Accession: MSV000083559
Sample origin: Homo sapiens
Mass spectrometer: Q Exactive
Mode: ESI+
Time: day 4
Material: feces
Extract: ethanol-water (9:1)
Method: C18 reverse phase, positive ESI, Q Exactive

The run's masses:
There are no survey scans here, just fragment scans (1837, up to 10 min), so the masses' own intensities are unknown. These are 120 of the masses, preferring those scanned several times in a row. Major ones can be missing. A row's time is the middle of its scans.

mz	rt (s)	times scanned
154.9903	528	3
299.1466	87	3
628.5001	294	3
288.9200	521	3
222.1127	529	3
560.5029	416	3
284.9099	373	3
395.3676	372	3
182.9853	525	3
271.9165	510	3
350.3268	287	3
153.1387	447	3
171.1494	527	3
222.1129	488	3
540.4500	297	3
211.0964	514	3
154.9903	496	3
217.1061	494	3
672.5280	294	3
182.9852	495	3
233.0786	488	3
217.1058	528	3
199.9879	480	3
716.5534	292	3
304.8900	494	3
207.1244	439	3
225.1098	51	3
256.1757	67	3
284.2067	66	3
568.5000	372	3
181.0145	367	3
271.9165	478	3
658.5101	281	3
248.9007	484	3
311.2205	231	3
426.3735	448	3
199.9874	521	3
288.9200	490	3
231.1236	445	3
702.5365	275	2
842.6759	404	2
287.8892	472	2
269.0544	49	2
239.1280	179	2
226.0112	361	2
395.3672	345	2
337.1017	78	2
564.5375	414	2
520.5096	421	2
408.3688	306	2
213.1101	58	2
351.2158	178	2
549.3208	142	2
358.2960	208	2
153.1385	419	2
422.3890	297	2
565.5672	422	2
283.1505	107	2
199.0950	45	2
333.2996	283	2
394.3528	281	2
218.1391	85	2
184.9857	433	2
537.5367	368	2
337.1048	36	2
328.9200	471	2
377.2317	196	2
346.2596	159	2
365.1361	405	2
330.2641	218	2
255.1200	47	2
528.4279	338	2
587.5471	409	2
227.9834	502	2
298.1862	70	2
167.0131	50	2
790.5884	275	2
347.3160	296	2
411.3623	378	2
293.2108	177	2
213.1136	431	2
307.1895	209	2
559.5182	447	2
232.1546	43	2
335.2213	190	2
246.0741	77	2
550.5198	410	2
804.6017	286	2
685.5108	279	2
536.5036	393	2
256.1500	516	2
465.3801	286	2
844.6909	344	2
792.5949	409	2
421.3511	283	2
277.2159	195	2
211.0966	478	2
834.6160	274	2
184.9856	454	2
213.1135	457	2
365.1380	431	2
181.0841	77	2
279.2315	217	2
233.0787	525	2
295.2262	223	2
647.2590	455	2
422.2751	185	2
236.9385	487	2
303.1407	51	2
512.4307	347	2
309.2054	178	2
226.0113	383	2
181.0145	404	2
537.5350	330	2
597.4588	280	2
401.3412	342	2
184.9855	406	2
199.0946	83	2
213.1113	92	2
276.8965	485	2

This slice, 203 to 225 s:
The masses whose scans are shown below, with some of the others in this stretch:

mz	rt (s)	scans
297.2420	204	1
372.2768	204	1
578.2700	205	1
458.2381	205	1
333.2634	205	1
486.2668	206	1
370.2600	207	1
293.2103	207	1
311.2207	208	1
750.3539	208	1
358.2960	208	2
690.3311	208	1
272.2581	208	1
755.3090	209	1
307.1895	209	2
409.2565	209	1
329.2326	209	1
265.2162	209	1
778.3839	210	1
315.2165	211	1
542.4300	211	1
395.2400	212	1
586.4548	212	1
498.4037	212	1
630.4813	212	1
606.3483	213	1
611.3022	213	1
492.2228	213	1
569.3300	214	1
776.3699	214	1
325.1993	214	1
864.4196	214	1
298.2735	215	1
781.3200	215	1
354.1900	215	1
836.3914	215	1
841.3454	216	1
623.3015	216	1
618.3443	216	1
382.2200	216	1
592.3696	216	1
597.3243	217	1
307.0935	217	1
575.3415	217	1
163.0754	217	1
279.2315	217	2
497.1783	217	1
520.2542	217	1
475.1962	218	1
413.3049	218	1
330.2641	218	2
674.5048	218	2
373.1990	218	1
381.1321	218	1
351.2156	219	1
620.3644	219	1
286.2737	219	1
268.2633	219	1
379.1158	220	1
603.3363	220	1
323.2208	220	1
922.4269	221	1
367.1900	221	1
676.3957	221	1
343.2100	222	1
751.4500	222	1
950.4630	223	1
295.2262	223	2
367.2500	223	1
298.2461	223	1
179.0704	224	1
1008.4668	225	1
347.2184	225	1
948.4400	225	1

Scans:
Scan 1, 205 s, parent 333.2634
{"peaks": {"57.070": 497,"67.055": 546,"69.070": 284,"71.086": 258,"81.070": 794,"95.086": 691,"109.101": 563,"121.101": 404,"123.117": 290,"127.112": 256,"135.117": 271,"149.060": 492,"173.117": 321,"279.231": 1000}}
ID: Likely formula C18H36O5 ([M+H]+, ion C18H37O5+).
Structure candidates for C18H36O5 [M+H]+, most likely first: CCCCCC(O)C(O)CC(O)CCCCCCCCC(=O)O (in silico): 0.05; 9,10,13-trihydroxystearic acid, CCCCCC(O)CCC(O)C(O)CCCCCCCC(=O)O: 0.04; 9,12,13-trihydroxyoctadecanoic acid, CCCCCC(O)C(O)CCC(O)CCCCCCCC(=O)O (in silico): 0.03; not listed: 0.88
Peaks: 279.231: C18H31O2+; 173.117: C9H17O3+; 135.117: C10H15+; 127.112: C8H15O+; 123.117: C9H15+; 121.101: C9H13+; 109.101: C8H13+; 95.086: C7H11+; 81.070: C6H9+; 71.086: C5H11+; 69.070: C5H9+; 67.055: C5H7+; 57.070: C4H9+

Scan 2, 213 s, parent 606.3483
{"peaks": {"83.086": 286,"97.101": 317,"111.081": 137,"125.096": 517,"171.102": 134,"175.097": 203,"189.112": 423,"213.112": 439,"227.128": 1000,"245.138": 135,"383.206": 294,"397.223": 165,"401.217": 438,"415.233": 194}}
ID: Tentative composition C29H52NO12+.
Peaks: 415.233: C21H35O8+; 401.217: C20H33O8+; 397.223: C21H33O7+; 383.206: C20H31O7+; 245.138: C12H21O5+; 227.128: C12H19O4+; 213.112: C11H17O4+; 189.112: C9H17O4+; 175.097: C8H15O4+; 171.102: C9H15O3+; 125.096: C8H13O+; 111.081: C7H11O+; 97.101: C7H13+; 83.086: C6H11+

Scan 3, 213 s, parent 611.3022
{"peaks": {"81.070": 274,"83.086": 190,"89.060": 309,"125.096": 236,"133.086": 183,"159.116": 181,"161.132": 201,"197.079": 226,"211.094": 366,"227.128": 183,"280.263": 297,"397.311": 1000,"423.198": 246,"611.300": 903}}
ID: Tentative composition C38H43O7+. This scan alone may not settle the call.
Structure candidates for C38H42O7 [M+H]+, most likely first: Blepharocalyxin C, Oc1ccc(C=CC(CC(O)CCc2ccc(O)cc2)C2C(O)CC(CCc3ccc(O)cc3)OC2c2ccc(O)cc2)cc1: 0.07; Oc1ccc(C=CC(C(O)CCCc2ccc(O)cc2)C2C(O)CC(CCc3ccc(O)cc3)OC2c2ccc(O)cc2)cc1: 0.03; not listed: 0.90
Peaks: 611.300: C38H43O7+ precursor; 423.198: C29H27O3+; 227.128: C12H19O4+; 161.132: C12H17+; 159.116: C12H15+; 125.096: C8H13O+; 83.086: C6H11+; 81.070: C6H9+

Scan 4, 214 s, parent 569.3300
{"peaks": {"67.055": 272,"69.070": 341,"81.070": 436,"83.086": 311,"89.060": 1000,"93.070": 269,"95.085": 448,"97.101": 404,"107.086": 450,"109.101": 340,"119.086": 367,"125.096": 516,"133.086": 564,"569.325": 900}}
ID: Low-mass fragments fit 119.086 C9H11+, 109.101 C8H13+, 107.086 C8H11+, 97.101 C7H13+, 95.085 C7H11+, 93.070 C7H9+, 89.060 C4H9O2+, 83.086 C6H11+, 81.070 C6H9+, 69.070 C5H9+, 67.055 C5H7+. Possible markers: 89.060 (polyethylene glycol unit). Ranked ion formulas (unconfirmed): C30H49O10+, score 0.20.

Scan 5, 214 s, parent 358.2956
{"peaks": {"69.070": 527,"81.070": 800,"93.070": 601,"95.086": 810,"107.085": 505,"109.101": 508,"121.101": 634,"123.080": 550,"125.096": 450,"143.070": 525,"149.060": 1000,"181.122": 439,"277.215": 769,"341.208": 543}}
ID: Likely formula C20H36O4 ([M+NH4]+, ion C20H40NO4+).
Peaks: 277.215: C18H29O2+; 181.122: C11H17O2+; 149.060: C9H9O2+; 143.070: C7H11O3+; 125.096: C8H13O+; 123.080: C8H11O+; 121.101: C9H13+; 109.101: C8H13+; 107.085: C8H11+; 95.086: C7H11+; 93.070: C7H9+; 81.070: C6H9+; 69.070: C5H9+

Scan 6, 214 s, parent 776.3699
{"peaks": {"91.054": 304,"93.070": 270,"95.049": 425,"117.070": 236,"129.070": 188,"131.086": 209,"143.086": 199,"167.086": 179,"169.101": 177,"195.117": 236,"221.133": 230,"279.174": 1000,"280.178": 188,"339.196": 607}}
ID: Likely formula C36H54O17 ([M+NH4]+, ion C36H58NO17+).
Peaks: 339.196: C22H27O3+; 279.174: C20H23O+; 221.133: C17H17+; 195.117: C15H15+; 169.101: C13H13+; 167.086: C13H11+; 143.086: C11H11+; 131.086: C10H11+; 129.070: C10H9+; 117.070: C9H9+; 95.049: C6H7O+; 93.070: C7H9+; 91.054: C7H7+

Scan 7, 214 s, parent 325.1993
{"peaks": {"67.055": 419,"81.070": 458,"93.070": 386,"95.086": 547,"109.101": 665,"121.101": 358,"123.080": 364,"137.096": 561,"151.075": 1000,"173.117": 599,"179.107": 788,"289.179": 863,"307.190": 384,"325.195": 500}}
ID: Ion formula C18H29O5+; adduct and structure open.
Peaks: 307.190: C18H27O4+; 289.179: C18H25O3+; 179.107: C11H15O2+; 173.117: C9H17O3+; 151.075: C9H11O2+; 137.096: C9H13O+; 123.080: C8H11O+; 121.101: C9H13+; 109.101: C8H13+; 95.086: C7H11+; 93.070: C7H9+; 81.070: C6H9+; 67.055: C5H7+

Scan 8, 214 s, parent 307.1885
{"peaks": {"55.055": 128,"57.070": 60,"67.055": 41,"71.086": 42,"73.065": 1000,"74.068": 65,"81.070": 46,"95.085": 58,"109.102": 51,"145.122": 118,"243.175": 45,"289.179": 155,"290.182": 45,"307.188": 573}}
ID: Precursor loses H2O to 289.179. Ranked ion formulas (unconfirmed): C18H27O4+, score 0.84; C16H28NaO4+, score 0.10. Under C18H27O4+: assigned ions: 289.179 C18H25O3+, 243.175 C17H23O+, 145.122 C8H17O2+, 109.102 C8H13+, 95.085 C7H11+, 81.070 C6H9+, 73.065 C4H9O+, 71.086 C5H11+, 67.055 C5H7+, 57.070 C4H9+, 55.055 C4H7+.

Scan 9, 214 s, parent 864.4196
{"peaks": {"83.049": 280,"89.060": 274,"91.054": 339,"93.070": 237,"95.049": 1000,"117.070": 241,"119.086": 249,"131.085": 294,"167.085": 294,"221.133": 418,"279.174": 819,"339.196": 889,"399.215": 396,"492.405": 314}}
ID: Low-mass fragments fit 131.085 C10H11+, 119.086 C9H11+, 117.070 C9H9+, 93.070 C7H9+, 91.054 C7H7+, 89.060 C4H9O2+. Possible markers: 91.054 (benzyl or tropylium), 89.060 (polyethylene glycol unit).

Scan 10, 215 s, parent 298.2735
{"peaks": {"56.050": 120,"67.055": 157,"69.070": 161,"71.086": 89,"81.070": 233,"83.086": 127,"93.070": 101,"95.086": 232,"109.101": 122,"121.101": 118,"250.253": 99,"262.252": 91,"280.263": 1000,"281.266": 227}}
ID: A weak lead: SPB 18:2;O2, C18H35NO2, [M+H]+.
Peaks: 280.263: C18H34NO+; 262.252: C18H32N+; 250.253: C17H32N+; 121.101: C9H13+; 109.101: C8H13+; 95.086: C7H11+; 93.070: C7H9+; 83.086: C6H11+; 81.070: C6H9+; 71.086: C5H11+; 69.070: C5H9+; 67.055: C5H7+; 56.050: C3H6N+

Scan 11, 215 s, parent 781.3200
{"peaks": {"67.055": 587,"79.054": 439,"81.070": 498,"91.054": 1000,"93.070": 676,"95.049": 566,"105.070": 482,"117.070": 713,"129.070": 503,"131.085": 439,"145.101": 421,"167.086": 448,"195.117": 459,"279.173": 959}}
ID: Elutes with scan 6, and together they fit one molecule, C36H54O17, as [M+NH4]+ there and [M+Na]+ here. So this ion is probably C36H54NaO17+.
Peaks: 195.117: C15H15+; 167.086: C13H11+; 145.101: C11H13+; 131.085: C10H11+; 129.070: C10H9+; 117.070: C9H9+; 105.070: C8H9+; 95.049: C6H7O+; 93.070: C7H9+; 91.054: C7H7+; 81.070: C6H9+; 79.054: C6H7+; 67.055: C5H7+

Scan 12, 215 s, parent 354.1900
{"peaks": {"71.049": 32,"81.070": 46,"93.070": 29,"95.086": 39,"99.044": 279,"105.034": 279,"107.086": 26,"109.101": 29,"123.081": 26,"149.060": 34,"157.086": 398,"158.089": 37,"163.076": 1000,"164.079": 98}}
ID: Likely formula C18H24O6 ([M+NH4]+, ion C18H28NO6+). Class: Benzene and substituted derivatives.
Peaks: 163.076: C10H11O2+; 157.086: C8H13O3+; 105.034: C7H5O+; 99.044: C5H7O2+; 81.070: C6H9+

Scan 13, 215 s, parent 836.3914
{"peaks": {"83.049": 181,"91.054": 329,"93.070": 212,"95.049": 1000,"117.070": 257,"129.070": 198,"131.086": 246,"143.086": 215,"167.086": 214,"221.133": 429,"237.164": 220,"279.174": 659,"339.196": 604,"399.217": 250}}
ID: Low-mass fragments fit 143.086 C11H11+, 131.086 C10H11+, 129.070 C10H9+, 117.070 C9H9+, 93.070 C7H9+, 91.054 C7H7+. Possible markers: 91.054 (benzyl or tropylium).

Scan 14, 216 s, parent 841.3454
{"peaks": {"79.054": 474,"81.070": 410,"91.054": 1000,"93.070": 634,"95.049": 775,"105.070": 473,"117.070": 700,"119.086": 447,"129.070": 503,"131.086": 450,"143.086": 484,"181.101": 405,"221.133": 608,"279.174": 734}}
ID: Low-mass fragments fit 143.086 C11H11+, 131.086 C10H11+, 129.070 C10H9+, 119.086 C9H11+, 117.070 C9H9+, 105.070 C8H9+, 93.070 C7H9+, 91.054 C7H7+, 81.070 C6H9+, 79.054 C6H7+. Possible markers: 91.054 (benzyl or tropylium).

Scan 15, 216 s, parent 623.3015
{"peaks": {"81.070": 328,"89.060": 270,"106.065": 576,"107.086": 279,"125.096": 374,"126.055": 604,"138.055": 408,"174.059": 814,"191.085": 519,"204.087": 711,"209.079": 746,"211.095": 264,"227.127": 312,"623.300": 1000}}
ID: Tentative composition C30H48NaO12+. Another ion of the same compound would help confirm this.
Peaks: 623.300: C30H48NaO12+ precursor; 227.127: C12H19O4+; 211.095: C9H16NaO4+; 209.079: C9H14NaO4+; 191.085: C15H11+; 125.096: C8H13O+; 107.086: C8H11+; 89.060: C4H9O2+; 81.070: C6H9+

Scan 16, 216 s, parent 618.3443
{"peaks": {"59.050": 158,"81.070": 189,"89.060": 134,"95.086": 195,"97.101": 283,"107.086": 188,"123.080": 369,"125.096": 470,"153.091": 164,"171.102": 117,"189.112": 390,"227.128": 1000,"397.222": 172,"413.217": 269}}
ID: Low-mass fragments fit 107.086 C8H11+, 97.101 C7H13+, 95.086 C7H11+, 89.060 C4H9O2+, 81.070 C6H9+, 59.050 C3H7O+.

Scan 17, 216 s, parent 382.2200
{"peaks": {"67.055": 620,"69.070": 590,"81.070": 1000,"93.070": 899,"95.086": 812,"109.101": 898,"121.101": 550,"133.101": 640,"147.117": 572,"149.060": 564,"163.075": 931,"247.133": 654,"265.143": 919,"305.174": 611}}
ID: Tentative composition C18H33NNaO6+. Another ion of the same compound would help confirm this.
Peaks: 247.133: C15H19O3+; 163.075: C10H11O2+; 149.060: C9H9O2+; 147.117: C11H15+; 133.101: C10H13+; 121.101: C9H13+; 109.101: C8H13+; 95.086: C7H11+; 93.070: C7H9+; 81.070: C6H9+; 69.070: C5H9+; 67.055: C5H7+

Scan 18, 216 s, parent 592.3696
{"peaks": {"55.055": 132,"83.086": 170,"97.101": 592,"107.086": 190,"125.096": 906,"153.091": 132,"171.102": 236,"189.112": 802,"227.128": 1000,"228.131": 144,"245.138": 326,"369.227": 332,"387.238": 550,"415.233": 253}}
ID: Likely formula C29H50O11 ([M+NH4]+, ion C29H54NO11+).
Peaks: 415.233: C21H35O8+; 387.238: C20H35O7+; 369.227: C20H33O6+; 245.138: C12H21O5+; 227.128: C12H19O4+; 189.112: C9H17O4+; 171.102: C9H15O3+; 153.091: C9H13O2+; 125.096: C8H13O+; 107.086: C8H11+; 97.101: C7H13+; 83.086: C6H11+; 55.055: C4H7+

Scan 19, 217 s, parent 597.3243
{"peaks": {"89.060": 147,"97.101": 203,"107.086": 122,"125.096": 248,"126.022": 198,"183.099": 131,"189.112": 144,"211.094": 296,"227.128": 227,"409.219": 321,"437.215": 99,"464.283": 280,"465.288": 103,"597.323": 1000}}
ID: Comes out with scan 18, and the two masses fit one molecule, C29H50O11, as [M+NH4]+ there and [M+Na]+ here. So this ion is probably C29H50NaO11+.
Peaks: 597.323: C29H50NaO11+ precursor; 437.215: C21H34NaO8+; 409.219: C20H34NaO7+; 227.128: C12H19O4+; 211.094: C9H16NaO4+; 189.112: C9H17O4+; 183.099: C8H16NaO3+; 125.096: C8H13O+; 107.086: C8H11+; 97.101: C7H13+; 89.060: C4H9O2+

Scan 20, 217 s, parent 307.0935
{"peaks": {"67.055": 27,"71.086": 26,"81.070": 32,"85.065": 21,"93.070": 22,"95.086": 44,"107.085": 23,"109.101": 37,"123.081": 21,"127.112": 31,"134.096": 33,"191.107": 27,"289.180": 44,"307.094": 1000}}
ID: Likely formula C17H16O4 ([M+Na]+, ion C17H16NaO4+).
Peaks: 307.094: C17H16NaO4+ precursor; 123.081: C8H11O+; 107.085: C8H11+; 95.086: C7H11+; 93.070: C7H9+; 85.065: C5H9O+; 81.070: C6H9+; 71.086: C5H11+; 67.055: C5H7+

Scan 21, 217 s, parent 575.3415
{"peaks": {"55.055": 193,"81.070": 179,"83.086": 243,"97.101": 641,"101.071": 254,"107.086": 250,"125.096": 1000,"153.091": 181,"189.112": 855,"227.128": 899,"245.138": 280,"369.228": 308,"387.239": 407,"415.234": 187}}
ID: Appears at about the same time as scan 18, and the two masses fit one molecule, C29H50O11, as [M+NH4]+ there and [M+H]+ here. That would make the ion C29H51O11+.
Peaks: 415.234: C21H35O8+; 387.239: C20H35O7+; 369.228: C20H33O6+; 245.138: C12H21O5+; 227.128: C12H19O4+; 189.112: C9H17O4+; 153.091: C9H13O2+; 125.096: C8H13O+; 107.086: C8H11+; 97.101: C7H13+; 83.086: C6H11+; 81.070: C6H9+; 55.055: C4H7+

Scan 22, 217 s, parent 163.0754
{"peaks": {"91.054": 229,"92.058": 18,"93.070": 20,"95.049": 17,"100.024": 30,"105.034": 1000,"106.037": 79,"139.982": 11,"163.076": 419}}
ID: Ion formula C10H11O2+; adduct and structure open.
Structure candidates for C10H10O2 [M+H]+, most likely first: Benzoylacetone, CC(=O)CC(=O)c1ccccc1: 0.48; Allyl benzoate, C=CCOC(=O)c1ccccc1: 0.10; not listed: 0.42
Peaks: 163.076: C10H11O2+ precursor; 105.034: C7H5O+; 91.054: C7H7+

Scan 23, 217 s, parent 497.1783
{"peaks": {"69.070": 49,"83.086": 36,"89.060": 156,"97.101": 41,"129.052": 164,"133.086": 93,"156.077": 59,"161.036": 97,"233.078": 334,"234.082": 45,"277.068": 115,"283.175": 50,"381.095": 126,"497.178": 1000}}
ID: Likely formula C25H30O9 ([M+Na]+, ion C25H30NaO9+). This scan alone may not settle the call.
Peaks: 497.178: C25H30NaO9+ precursor; 381.095: C19H18NaO7+; 277.068: C12H14NaO6+; 233.078: C11H14NaO4+; 133.086: C6H13O3+; 129.052: C4H10NaO3+; 97.101: C7H13+; 89.060: C4H9O2+; 83.086: C6H11+; 69.070: C5H9+

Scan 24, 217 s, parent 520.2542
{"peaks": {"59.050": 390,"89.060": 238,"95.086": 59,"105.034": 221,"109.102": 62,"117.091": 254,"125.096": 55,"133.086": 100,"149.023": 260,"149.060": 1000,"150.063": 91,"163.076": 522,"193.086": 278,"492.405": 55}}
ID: Tentative composition C27H38NO9+.
Peaks: 193.086: C11H13O3+; 163.076: C10H11O2+; 149.060: C9H9O2+; 149.023: C8H5O3+; 133.086: C6H13O3+; 125.096: C8H13O+; 117.091: C6H13O2+; 109.102: C8H13+; 105.034: C7H5O+; 95.086: C7H11+; 89.060: C4H9O2+; 59.050: C3H7O+

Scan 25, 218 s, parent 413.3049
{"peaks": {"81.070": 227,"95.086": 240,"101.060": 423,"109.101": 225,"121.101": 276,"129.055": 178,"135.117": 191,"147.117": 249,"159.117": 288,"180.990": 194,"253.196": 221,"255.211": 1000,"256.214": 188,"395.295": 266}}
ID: Ion formula C27H41O3+; adduct and structure open. Class: Steroids and steroid derivatives.
Peaks: 395.295: C27H39O2+; 255.211: C19H27+; 253.196: C19H25+; 159.117: C12H15+; 147.117: C11H15+; 135.117: C10H15+; 129.055: C6H9O3+; 121.101: C9H13+; 109.101: C8H13+; 101.060: C5H9O2+; 95.086: C7H11+; 81.070: C6H9+

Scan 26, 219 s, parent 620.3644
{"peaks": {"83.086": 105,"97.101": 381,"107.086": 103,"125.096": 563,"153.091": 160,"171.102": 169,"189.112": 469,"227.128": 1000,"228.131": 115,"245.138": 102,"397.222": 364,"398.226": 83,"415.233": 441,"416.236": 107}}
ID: Tentative composition C30H54NO12+.
Peaks: 415.233: C21H35O8+; 397.222: C21H33O7+; 245.138: C12H21O5+; 227.128: C12H19O4+; 189.112: C9H17O4+; 171.102: C9H15O3+; 153.091: C9H13O2+; 125.096: C8H13O+; 107.086: C8H11+; 97.101: C7H13+; 83.086: C6H11+

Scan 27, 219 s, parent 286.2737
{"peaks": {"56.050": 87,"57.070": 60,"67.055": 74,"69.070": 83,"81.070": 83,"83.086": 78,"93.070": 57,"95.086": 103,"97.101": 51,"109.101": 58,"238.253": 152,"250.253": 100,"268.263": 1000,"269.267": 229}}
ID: Likely formula C17H35NO2 ([M+H]+, ion C17H36NO2+).
Peaks: 268.263: C17H34NO+; 250.253: C17H32N+; 238.253: C16H32N+; 109.101: C8H13+; 97.101: C7H13+; 95.086: C7H11+; 93.070: C7H9+; 83.086: C6H11+; 81.070: C6H9+; 69.070: C5H9+; 67.055: C5H7+; 57.070: C4H9+; 56.050: C3H6N+

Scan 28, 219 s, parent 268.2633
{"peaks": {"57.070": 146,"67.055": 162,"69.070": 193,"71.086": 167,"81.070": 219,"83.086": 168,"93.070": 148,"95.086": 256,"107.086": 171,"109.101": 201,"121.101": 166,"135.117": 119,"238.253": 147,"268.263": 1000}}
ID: Elutes with scan 27, and the two masses fit one molecule, C17H35NO2, as [M+H]+ there and [M+H-H2O]+ here. That would make the ion C17H34NO+.
Peaks: 268.263: C17H34NO+ precursor; 238.253: C16H32N+; 135.117: C10H15+; 121.101: C9H13+; 109.101: C8H13+; 107.086: C8H11+; 95.086: C7H11+; 93.070: C7H9+; 83.086: C6H11+; 81.070: C6H9+; 71.086: C5H11+; 69.070: C5H9+; 67.055: C5H7+; 57.070: C4H9+

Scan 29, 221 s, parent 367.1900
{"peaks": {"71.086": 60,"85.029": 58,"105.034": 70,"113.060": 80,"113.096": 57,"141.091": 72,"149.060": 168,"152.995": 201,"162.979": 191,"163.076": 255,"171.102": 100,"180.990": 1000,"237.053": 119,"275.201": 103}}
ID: Likely formula C16H31O7P ([M+H]+, ion C16H32O7P+).
Peaks: 237.053: C8H14O6P+; 180.990: C4H6O6P+; 171.102: C9H15O3+; 163.076: C10H11O2+; 162.979: C4H4O5P+; 152.995: C3H6O5P+; 149.060: C9H9O2+; 141.091: C8H13O2+; 113.096: C7H13O+; 113.060: C6H9O2+; 105.034: C7H5O+; 85.029: C4H5O2+; 71.086: C5H11+

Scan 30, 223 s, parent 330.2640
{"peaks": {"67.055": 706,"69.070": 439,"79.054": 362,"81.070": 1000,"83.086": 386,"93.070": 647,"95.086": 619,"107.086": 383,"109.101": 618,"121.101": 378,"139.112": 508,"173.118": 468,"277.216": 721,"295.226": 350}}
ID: Likely formula C18H32O4 ([M+NH4]+, ion C18H36NO4+).
Peaks: 295.226: C18H31O3+; 277.216: C18H29O2+; 173.118: C9H17O3+; 139.112: C9H15O+; 121.101: C9H13+; 109.101: C8H13+; 107.086: C8H11+; 95.086: C7H11+; 93.070: C7H9+; 83.086: C6H11+; 81.070: C6H9+; 79.054: C6H7+; 69.070: C5H9+; 67.055: C5H7+

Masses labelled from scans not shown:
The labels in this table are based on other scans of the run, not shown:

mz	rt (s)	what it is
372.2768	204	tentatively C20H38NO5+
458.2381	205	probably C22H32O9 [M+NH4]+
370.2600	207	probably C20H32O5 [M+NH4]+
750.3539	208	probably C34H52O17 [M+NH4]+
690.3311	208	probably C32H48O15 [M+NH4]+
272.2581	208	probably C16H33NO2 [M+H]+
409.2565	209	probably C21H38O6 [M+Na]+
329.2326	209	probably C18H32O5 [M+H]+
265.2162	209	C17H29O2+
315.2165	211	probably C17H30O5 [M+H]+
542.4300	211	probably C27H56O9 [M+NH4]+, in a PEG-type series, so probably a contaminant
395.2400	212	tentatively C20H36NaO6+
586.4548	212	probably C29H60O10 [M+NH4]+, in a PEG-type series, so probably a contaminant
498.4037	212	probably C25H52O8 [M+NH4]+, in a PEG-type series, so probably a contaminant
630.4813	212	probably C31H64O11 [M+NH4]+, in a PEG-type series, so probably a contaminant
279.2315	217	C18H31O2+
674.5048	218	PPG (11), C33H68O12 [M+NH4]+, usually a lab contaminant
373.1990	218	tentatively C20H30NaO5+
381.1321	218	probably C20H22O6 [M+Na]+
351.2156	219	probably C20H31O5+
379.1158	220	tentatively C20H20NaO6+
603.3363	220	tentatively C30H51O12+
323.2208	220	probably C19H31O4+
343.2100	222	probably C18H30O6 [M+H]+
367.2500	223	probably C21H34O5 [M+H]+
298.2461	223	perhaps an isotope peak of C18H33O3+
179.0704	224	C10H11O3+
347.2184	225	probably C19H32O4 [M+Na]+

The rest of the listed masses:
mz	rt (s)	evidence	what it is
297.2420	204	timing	probably [M+H-2H2O]+ of the molecule that gives 333.2634 (C18H36O5)
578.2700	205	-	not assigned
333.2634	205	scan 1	probably C18H36O5 [M+H]+
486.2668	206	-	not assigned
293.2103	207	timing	probably [M+H-2H2O]+ of the molecule that gives 329.2326 (C18H32O5)
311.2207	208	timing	probably [M+H-H2O]+ of the molecule that gives 329.2326 (C18H32O5)
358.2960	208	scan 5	probably C20H36O4 [M+NH4]+
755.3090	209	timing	probably [M+Na]+ of the molecule that gives 750.3539 (C34H52O17)
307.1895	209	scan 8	not assigned
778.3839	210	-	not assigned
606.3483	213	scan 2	tentatively C29H52NO12+
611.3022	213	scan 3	tentatively C38H43O7+
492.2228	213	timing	probably [M+NH4]+ of the molecule that gives 497.1783 (C25H30O9)
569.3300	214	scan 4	not assigned
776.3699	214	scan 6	probably C36H54O17 [M+NH4]+
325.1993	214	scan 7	C18H29O5+
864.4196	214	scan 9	not assigned
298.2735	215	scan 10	tentatively SPB 18:2;O2, C18H35NO2 [M+H]+
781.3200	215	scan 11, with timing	probably [M+Na]+ of the molecule that gives 776.3699 (C36H54O17)
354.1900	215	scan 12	probably C18H24O6 [M+NH4]+
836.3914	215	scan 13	not assigned
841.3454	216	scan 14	not assigned
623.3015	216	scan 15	tentatively C30H48NaO12+
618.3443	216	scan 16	not assigned
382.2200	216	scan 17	tentatively C18H33NNaO6+
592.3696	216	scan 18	probably C29H50O11 [M+NH4]+
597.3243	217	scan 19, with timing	probably [M+Na]+ of the molecule that gives 592.3696 (C29H50O11)
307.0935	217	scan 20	probably C17H16O4 [M+Na]+
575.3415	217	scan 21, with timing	probably [M+H]+ of the molecule that gives 592.3696 (C29H50O11)
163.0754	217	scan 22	C10H11O2+
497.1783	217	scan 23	probably C25H30O9 [M+Na]+
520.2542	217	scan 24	tentatively C27H38NO9+
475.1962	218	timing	probably [M+H]+ of the molecule that gives 497.1783 (C25H30O9)
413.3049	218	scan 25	C27H41O3+
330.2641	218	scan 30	probably C18H32O4 [M+NH4]+
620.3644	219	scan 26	tentatively C30H54NO12+
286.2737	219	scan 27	probably C17H35NO2 [M+H]+
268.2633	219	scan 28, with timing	probably [M+H-H2O]+ of the molecule that gives 286.2737 (C17H35NO2)
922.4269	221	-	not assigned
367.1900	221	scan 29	probably C16H31O7P [M+H]+
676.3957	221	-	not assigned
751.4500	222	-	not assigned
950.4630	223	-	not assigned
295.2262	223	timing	probably [M+H-H2O]+ of the molecule that gives 330.2641 (C18H32O4)
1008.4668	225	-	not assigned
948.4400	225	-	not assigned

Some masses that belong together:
- At 205 s, 2 masses probably come from one molecule, C18H36O5: 333.2634 [M+H]+ and 297.2420 [M+H-2H2O]+.
- At 208 s, 2 masses probably come from one molecule, C34H52O17: 750.3539 [M+NH4]+ and 755.3090 [M+Na]+.
- At 209 s, 3 masses probably come from one molecule, C18H32O5: 329.2326 [M+H]+, 311.2207 [M+H-H2O]+ and 293.2103 [M+H-2H2O]+.
- At 214 s, 2 masses probably come from one molecule, C36H54O17: 776.3699 [M+NH4]+ and 781.3200 [M+Na]+.
- At 216 s, 3 masses probably come from one molecule, C29H50O11: 592.3696 [M+NH4]+, 575.3415 [M+H]+ and 597.3243 [M+Na]+.
- At 217 s, 3 masses probably come from one molecule, C25H30O9: 497.1783 [M+Na]+, 475.1962 [M+H]+ and 492.2228 [M+NH4]+.
- At 218 s, 2 masses probably come from one molecule, C18H32O4: 330.2641 [M+NH4]+ and 295.2262 [M+H-H2O]+.
- At 219 s, 2 masses probably come from one molecule, C17H35NO2: 286.2737 [M+H]+ and 268.2633 [M+H-H2O]+.